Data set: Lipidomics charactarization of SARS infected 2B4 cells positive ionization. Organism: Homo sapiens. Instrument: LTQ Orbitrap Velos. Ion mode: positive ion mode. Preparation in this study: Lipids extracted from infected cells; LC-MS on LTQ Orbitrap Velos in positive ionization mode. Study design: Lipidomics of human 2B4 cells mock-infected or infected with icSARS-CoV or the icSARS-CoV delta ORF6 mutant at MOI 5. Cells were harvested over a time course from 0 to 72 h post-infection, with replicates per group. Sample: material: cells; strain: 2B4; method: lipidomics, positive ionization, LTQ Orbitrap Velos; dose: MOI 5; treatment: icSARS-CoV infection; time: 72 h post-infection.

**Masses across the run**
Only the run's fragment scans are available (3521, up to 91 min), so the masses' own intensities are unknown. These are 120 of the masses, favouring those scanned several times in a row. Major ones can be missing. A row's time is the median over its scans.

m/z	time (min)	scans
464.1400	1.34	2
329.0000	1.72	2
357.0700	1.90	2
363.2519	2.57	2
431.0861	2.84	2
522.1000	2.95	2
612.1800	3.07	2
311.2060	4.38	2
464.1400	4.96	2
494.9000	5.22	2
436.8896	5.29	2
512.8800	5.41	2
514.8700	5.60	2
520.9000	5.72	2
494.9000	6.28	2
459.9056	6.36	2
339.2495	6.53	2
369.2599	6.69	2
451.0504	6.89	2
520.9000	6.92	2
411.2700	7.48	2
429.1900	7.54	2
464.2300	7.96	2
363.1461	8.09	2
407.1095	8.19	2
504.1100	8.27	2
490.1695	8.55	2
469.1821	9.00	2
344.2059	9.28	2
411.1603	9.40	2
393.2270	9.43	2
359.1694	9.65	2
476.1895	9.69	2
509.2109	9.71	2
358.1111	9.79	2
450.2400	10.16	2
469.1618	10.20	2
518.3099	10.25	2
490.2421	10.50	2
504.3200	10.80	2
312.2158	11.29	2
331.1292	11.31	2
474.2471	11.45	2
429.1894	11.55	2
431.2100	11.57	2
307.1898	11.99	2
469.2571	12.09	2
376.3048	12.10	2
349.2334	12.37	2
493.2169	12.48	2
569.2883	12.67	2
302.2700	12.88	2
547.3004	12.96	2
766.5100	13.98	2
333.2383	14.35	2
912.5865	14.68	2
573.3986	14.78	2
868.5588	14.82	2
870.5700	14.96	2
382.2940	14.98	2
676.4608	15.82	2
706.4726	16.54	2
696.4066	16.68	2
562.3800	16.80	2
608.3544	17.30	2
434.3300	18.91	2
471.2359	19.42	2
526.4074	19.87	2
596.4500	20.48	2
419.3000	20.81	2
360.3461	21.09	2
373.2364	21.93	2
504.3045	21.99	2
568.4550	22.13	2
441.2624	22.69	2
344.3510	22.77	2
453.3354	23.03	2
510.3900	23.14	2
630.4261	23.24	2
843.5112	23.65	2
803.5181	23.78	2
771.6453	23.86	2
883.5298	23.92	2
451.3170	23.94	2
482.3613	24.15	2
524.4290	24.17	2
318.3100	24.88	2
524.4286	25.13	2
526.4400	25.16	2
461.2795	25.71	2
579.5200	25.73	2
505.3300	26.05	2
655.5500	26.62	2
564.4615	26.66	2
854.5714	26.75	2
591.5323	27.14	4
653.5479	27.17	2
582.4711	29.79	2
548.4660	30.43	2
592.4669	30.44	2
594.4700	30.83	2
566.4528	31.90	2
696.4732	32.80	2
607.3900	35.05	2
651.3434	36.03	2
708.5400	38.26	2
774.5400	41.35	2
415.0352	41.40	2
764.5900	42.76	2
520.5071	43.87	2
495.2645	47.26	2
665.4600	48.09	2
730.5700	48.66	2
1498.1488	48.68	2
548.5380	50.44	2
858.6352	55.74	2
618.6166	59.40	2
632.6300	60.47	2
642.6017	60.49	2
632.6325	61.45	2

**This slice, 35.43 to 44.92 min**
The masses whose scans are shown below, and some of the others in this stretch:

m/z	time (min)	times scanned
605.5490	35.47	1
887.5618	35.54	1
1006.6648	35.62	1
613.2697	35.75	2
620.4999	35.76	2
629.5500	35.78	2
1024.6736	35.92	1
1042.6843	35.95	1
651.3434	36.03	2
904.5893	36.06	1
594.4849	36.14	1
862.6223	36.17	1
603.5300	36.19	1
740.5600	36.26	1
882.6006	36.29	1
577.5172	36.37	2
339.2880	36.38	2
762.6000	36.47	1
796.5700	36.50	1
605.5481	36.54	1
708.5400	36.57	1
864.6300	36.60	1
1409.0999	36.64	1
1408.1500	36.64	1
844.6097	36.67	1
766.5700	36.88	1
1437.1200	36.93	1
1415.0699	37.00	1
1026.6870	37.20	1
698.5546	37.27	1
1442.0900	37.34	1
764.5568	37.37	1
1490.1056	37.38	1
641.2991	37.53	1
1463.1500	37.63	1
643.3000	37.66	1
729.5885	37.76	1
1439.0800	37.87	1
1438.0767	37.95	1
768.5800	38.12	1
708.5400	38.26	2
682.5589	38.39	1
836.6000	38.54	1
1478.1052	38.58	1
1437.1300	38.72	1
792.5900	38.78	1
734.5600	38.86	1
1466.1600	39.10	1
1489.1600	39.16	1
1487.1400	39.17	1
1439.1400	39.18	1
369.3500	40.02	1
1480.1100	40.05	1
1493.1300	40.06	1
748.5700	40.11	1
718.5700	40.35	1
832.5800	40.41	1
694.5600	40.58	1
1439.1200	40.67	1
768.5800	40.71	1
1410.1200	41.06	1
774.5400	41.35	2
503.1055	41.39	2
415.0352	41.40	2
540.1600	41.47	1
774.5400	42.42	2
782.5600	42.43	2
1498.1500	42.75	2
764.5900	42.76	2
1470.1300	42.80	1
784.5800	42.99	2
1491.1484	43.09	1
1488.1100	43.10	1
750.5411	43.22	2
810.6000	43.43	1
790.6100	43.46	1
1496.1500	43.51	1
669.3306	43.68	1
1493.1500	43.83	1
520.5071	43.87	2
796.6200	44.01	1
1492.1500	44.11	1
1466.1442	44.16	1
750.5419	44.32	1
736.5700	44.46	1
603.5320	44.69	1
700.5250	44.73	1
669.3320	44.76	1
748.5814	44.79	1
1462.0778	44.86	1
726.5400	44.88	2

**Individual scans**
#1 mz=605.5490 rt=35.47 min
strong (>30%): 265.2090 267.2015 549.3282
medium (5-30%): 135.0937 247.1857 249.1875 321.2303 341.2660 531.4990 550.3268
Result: Ion formula probably C39H73O4+. A better scan would help confirm this. Much of the strong signal is not assigned to this ion.

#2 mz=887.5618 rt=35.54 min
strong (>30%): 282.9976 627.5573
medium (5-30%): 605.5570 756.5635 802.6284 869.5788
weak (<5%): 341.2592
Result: Likely formula C45H85O13P ([M+Na]+, ion C45H85NaO13P+). Class: Glycerophospholipids. A better scan would help confirm this.

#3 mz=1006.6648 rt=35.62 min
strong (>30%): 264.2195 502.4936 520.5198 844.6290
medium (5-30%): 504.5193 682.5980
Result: Ion formula C52H96NO17+; adduct and structure open. A better scan would help confirm this.

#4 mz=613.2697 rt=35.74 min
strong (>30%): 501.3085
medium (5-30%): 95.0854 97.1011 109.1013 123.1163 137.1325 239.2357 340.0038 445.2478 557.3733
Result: Fragments with one fitting formula: 137.1325 C10H17+, 123.1163 C9H15+, 109.1013 C8H13+, 97.1011 C7H13+, 95.0854 C7H11+. Formula: undetermined. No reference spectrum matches.

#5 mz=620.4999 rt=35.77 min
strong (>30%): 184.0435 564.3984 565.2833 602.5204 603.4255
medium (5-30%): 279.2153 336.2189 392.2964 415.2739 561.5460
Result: Ion formula C34H71NO6P+; adduct and structure open. A better scan would help confirm this.

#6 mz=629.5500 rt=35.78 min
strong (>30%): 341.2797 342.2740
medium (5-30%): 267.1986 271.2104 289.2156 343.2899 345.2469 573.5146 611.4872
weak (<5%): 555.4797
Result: Ion formula probably C41H73O4+. Much of the strong signal is not assigned to this ion.

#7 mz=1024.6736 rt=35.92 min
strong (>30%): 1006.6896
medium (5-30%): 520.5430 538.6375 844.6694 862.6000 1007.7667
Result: Ion formula probably C52H98NO18+. A better scan would help confirm this. Much of the strong signal is not assigned to this ion.

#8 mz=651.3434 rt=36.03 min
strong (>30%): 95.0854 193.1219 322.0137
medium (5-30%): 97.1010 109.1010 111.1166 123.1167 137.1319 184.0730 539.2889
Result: Fragments with one fitting formula: 137.1319 C10H17+, 123.1167 C9H15+, 111.1166 C8H15+, 109.1010 C8H13+, 97.1010 C7H13+, 95.0854 C7H11+. Formula: undetermined. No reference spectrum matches.

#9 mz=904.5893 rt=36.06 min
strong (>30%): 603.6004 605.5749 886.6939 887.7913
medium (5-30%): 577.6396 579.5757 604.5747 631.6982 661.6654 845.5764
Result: Ion formula probably C47H87NO13P+.
Assigned peaks: 845.5764 C45H84NO11P+• | 604.5747 C36H79NO3P+

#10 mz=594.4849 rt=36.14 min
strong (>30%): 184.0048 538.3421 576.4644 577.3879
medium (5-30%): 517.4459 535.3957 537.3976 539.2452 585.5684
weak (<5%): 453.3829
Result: Ion formula probably C32H69NO6P+. A better scan would help confirm this. Much of the strong signal is not assigned to this ion.

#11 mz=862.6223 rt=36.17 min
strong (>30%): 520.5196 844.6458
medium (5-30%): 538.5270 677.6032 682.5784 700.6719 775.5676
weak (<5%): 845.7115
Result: Ion formula probably C46H88NO13+. A better scan would help confirm this. Much of the strong signal is not assigned to this ion.

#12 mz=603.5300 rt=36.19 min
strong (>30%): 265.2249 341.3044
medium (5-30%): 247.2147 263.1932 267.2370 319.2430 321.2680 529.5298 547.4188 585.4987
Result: Ion formula probably C39H71O4+. A better scan would help confirm this.

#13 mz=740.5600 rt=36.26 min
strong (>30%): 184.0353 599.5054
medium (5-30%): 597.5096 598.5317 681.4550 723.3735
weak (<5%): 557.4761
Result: Candidate ion formulas, none certain: C42H79NO7P+ 0.11. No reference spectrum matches.

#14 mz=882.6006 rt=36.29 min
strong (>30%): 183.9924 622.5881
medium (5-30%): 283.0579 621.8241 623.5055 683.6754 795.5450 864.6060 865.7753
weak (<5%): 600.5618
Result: Ion formula probably C52H85NO8P+. A better scan would help confirm this.
Assigned peaks: 283.0579 C9H16O8P+ | 183.9924 C7H5O4P+•

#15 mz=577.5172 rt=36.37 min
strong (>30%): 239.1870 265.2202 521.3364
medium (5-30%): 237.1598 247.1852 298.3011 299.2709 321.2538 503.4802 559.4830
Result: Ion formula C37H69O4+; adduct and structure open. A better scan would help confirm this. Much of the strong signal is not assigned to this ion.

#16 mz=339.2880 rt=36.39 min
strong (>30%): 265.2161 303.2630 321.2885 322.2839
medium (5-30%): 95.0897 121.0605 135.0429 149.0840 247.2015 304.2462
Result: Ion formula C21H39O3+; adduct and structure open. A better scan would help confirm this.

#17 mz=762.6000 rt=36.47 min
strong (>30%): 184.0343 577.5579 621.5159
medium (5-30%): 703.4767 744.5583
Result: Ion formula probably C42H85NO8P+. A better scan would help confirm this.

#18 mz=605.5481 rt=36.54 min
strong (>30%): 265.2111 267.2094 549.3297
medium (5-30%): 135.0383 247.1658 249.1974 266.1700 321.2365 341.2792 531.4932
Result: Ion formula probably C39H73O4+. A better scan would help confirm this.

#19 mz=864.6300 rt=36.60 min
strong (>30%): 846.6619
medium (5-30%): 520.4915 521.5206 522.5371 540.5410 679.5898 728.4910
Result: Ion formula probably C46H88NO13+. The selected precursor is its M+2 isotope peak.

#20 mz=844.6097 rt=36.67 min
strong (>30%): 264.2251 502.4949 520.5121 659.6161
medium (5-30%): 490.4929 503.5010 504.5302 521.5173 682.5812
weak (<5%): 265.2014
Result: Ion formula probably C46H86NO12+. A better scan would help confirm this.

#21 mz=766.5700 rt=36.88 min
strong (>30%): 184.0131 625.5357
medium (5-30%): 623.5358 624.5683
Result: Ion formula probably C44H81NO7P+. A better scan would help confirm this.

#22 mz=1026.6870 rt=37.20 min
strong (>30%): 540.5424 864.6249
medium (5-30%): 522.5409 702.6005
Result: Ion formula probably C52H100NO18+. A better scan would help confirm this. Much of the strong signal is not assigned to this ion.

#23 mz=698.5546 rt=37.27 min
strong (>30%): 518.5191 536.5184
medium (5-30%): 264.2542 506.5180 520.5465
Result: Ion formula probably C40H76NO8+. A better scan would help confirm this.

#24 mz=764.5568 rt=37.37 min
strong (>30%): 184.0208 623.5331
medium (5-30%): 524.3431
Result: Ion formula probably C44H79NO7P+. Much of the strong signal is not assigned to this ion.

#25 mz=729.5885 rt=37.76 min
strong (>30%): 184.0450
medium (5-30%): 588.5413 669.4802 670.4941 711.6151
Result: Ion formula probably C41H82N2O6P+. A better scan would help confirm this.

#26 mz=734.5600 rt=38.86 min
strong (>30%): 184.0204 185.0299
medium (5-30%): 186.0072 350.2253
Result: Candidate ion formulas, none certain: C40H80NO8S+ 0.10. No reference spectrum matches.

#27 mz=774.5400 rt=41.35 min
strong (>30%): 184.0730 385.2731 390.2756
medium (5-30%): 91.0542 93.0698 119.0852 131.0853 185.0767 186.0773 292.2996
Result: Ion formula C45H77NO7P+; adduct and structure open.
Assigned peaks: 390.2756 C20H41NO4P+ | 385.2731 C25H37O3+ | 292.2996 C20H38N+ | 184.0730 C5H15NO4P+ | 131.0853 C10H11+ | 119.0852 C9H11+ | 93.0698 C7H9+ | 91.0542 C7H7+

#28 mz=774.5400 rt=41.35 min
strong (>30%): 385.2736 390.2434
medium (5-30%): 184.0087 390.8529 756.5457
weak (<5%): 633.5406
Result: Ion formula probably C45H77NO7P+. Class: Glycerophospholipids.
Assigned peaks: 390.2434 C26H32NO2+ | 385.2736 C25H37O3+

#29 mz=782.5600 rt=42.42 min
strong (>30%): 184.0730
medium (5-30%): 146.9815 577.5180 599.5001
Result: Ion formula probably C42H82NNaO8P+.
Assigned peaks: 146.9815 C2H5NaO4P+

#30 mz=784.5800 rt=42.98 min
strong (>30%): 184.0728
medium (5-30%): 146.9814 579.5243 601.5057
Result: Tentatively the lipid PC 36:3 (C44H82NO8P, [M+H]+). A better scan would help confirm this.
Assigned peaks: 184.0728 C5H15NO4P+

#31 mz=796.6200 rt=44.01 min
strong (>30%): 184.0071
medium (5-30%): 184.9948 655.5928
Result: Ion formula probably C46H87NO7P+.

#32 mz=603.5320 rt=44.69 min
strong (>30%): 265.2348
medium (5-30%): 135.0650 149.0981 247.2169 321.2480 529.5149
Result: Ion formula C39H71O4+; adduct and structure open. A better scan would help confirm this. Much of the strong signal is not assigned to this ion.

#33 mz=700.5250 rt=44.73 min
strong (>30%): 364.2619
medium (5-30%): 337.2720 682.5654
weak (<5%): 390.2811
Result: Ion formula C39H75NO7P+; adduct and structure open.
Assigned peaks: 337.2720 C21H37O3+

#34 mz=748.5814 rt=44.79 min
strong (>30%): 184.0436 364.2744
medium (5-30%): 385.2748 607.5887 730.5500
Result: Candidate ion formulas, none certain: C41H83NO8P+ 0.68. The first would be C41H82NO8P as [M+H]+. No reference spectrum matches.

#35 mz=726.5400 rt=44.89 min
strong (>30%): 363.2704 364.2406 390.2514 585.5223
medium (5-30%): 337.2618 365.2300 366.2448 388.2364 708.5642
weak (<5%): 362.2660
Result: Ion formula probably C41H77NO7P+. Class: Glycerophospholipids.
Assigned peaks: 585.5223 C39H69O3+

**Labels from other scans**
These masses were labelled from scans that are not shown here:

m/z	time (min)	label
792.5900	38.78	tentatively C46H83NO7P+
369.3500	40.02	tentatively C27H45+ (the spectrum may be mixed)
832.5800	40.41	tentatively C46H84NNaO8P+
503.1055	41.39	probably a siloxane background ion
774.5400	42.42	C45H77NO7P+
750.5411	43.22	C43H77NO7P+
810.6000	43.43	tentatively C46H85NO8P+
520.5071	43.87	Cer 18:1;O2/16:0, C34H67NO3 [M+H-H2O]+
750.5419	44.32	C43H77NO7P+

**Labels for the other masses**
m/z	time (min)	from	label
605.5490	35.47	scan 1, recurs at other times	tentatively C39H73O4+ (the spectrum may be mixed) (perhaps background, or a peak's tail)
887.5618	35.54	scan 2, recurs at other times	probably C45H85O13P [M+Na]+ (perhaps background, or a peak's tail)
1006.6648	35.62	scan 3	probably C52H96NO17+
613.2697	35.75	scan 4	unlabelled
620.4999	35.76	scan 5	probably C34H71NO6P+
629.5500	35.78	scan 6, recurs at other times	tentatively C41H73O4+ (the spectrum may be mixed) (perhaps background, or a peak's tail)
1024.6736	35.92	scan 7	tentatively C52H98NO18+ (the spectrum may be mixed)
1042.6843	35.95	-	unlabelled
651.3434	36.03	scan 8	unlabelled
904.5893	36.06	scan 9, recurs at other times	tentatively C47H87NO13P+ (perhaps background, or a peak's tail)
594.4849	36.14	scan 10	tentatively C32H69NO6P+ (the spectrum may be mixed)
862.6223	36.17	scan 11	tentatively C46H88NO13+ (the spectrum may be mixed)
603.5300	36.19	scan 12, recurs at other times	tentatively C39H71O4+ (perhaps background, or a peak's tail)
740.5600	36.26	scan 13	unlabelled
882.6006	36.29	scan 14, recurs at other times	tentatively C52H85NO8P+ (perhaps background, or a peak's tail)
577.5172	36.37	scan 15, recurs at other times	probably C37H69O4+ (the spectrum may be mixed) (perhaps background, or a peak's tail)
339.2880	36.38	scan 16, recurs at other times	probably C21H39O3+ (perhaps background, or a peak's tail)
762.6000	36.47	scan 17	tentatively C42H85NO8P+
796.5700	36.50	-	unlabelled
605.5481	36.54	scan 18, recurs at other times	tentatively C39H73O4+ (perhaps background, or a peak's tail)
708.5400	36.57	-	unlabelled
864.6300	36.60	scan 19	perhaps an isotope peak of C46H88NO13+
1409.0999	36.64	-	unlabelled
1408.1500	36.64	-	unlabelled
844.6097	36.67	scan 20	tentatively C46H86NO12+
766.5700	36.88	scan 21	tentatively C44H81NO7P+
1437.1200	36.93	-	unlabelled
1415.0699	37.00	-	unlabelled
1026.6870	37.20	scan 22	tentatively C52H100NO18+ (the spectrum may be mixed)
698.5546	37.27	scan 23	tentatively C40H76NO8+
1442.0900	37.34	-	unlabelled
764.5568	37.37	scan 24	tentatively C44H79NO7P+ (the spectrum may be mixed)
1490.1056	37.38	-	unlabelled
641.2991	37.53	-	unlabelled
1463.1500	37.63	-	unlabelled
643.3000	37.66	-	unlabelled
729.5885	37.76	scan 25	tentatively C41H82N2O6P+
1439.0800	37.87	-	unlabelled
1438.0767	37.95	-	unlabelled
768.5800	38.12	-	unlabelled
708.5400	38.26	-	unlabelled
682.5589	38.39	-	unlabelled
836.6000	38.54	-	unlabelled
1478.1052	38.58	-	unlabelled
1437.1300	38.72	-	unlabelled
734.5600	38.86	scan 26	unlabelled
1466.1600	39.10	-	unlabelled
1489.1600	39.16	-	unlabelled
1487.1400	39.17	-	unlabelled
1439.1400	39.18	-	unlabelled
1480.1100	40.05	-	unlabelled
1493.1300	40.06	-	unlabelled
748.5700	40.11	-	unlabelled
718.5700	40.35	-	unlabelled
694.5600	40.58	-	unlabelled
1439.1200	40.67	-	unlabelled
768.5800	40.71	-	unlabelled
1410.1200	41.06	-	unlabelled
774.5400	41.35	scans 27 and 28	C45H77NO7P+
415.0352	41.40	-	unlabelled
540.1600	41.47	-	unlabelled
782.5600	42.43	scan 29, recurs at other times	tentatively C42H82NNaO8P+ (perhaps background, or a peak's tail)
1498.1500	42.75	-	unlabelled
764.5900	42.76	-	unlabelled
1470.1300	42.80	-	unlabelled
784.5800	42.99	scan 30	tentatively PC 36:3, C44H82NO8P [M+H]+
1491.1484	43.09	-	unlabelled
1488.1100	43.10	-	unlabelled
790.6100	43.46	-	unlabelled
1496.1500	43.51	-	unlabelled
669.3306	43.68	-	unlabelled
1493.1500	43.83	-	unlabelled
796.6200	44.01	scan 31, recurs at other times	tentatively C46H87NO7P+ (perhaps background, or a peak's tail)
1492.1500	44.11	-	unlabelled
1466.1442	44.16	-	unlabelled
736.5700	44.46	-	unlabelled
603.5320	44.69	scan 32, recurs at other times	probably C39H71O4+ (the spectrum may be mixed) (perhaps background, or a peak's tail)
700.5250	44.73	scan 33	C39H75NO7P+
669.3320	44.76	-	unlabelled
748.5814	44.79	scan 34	unlabelled
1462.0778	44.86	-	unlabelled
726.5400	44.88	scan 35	tentatively C41H77NO7P+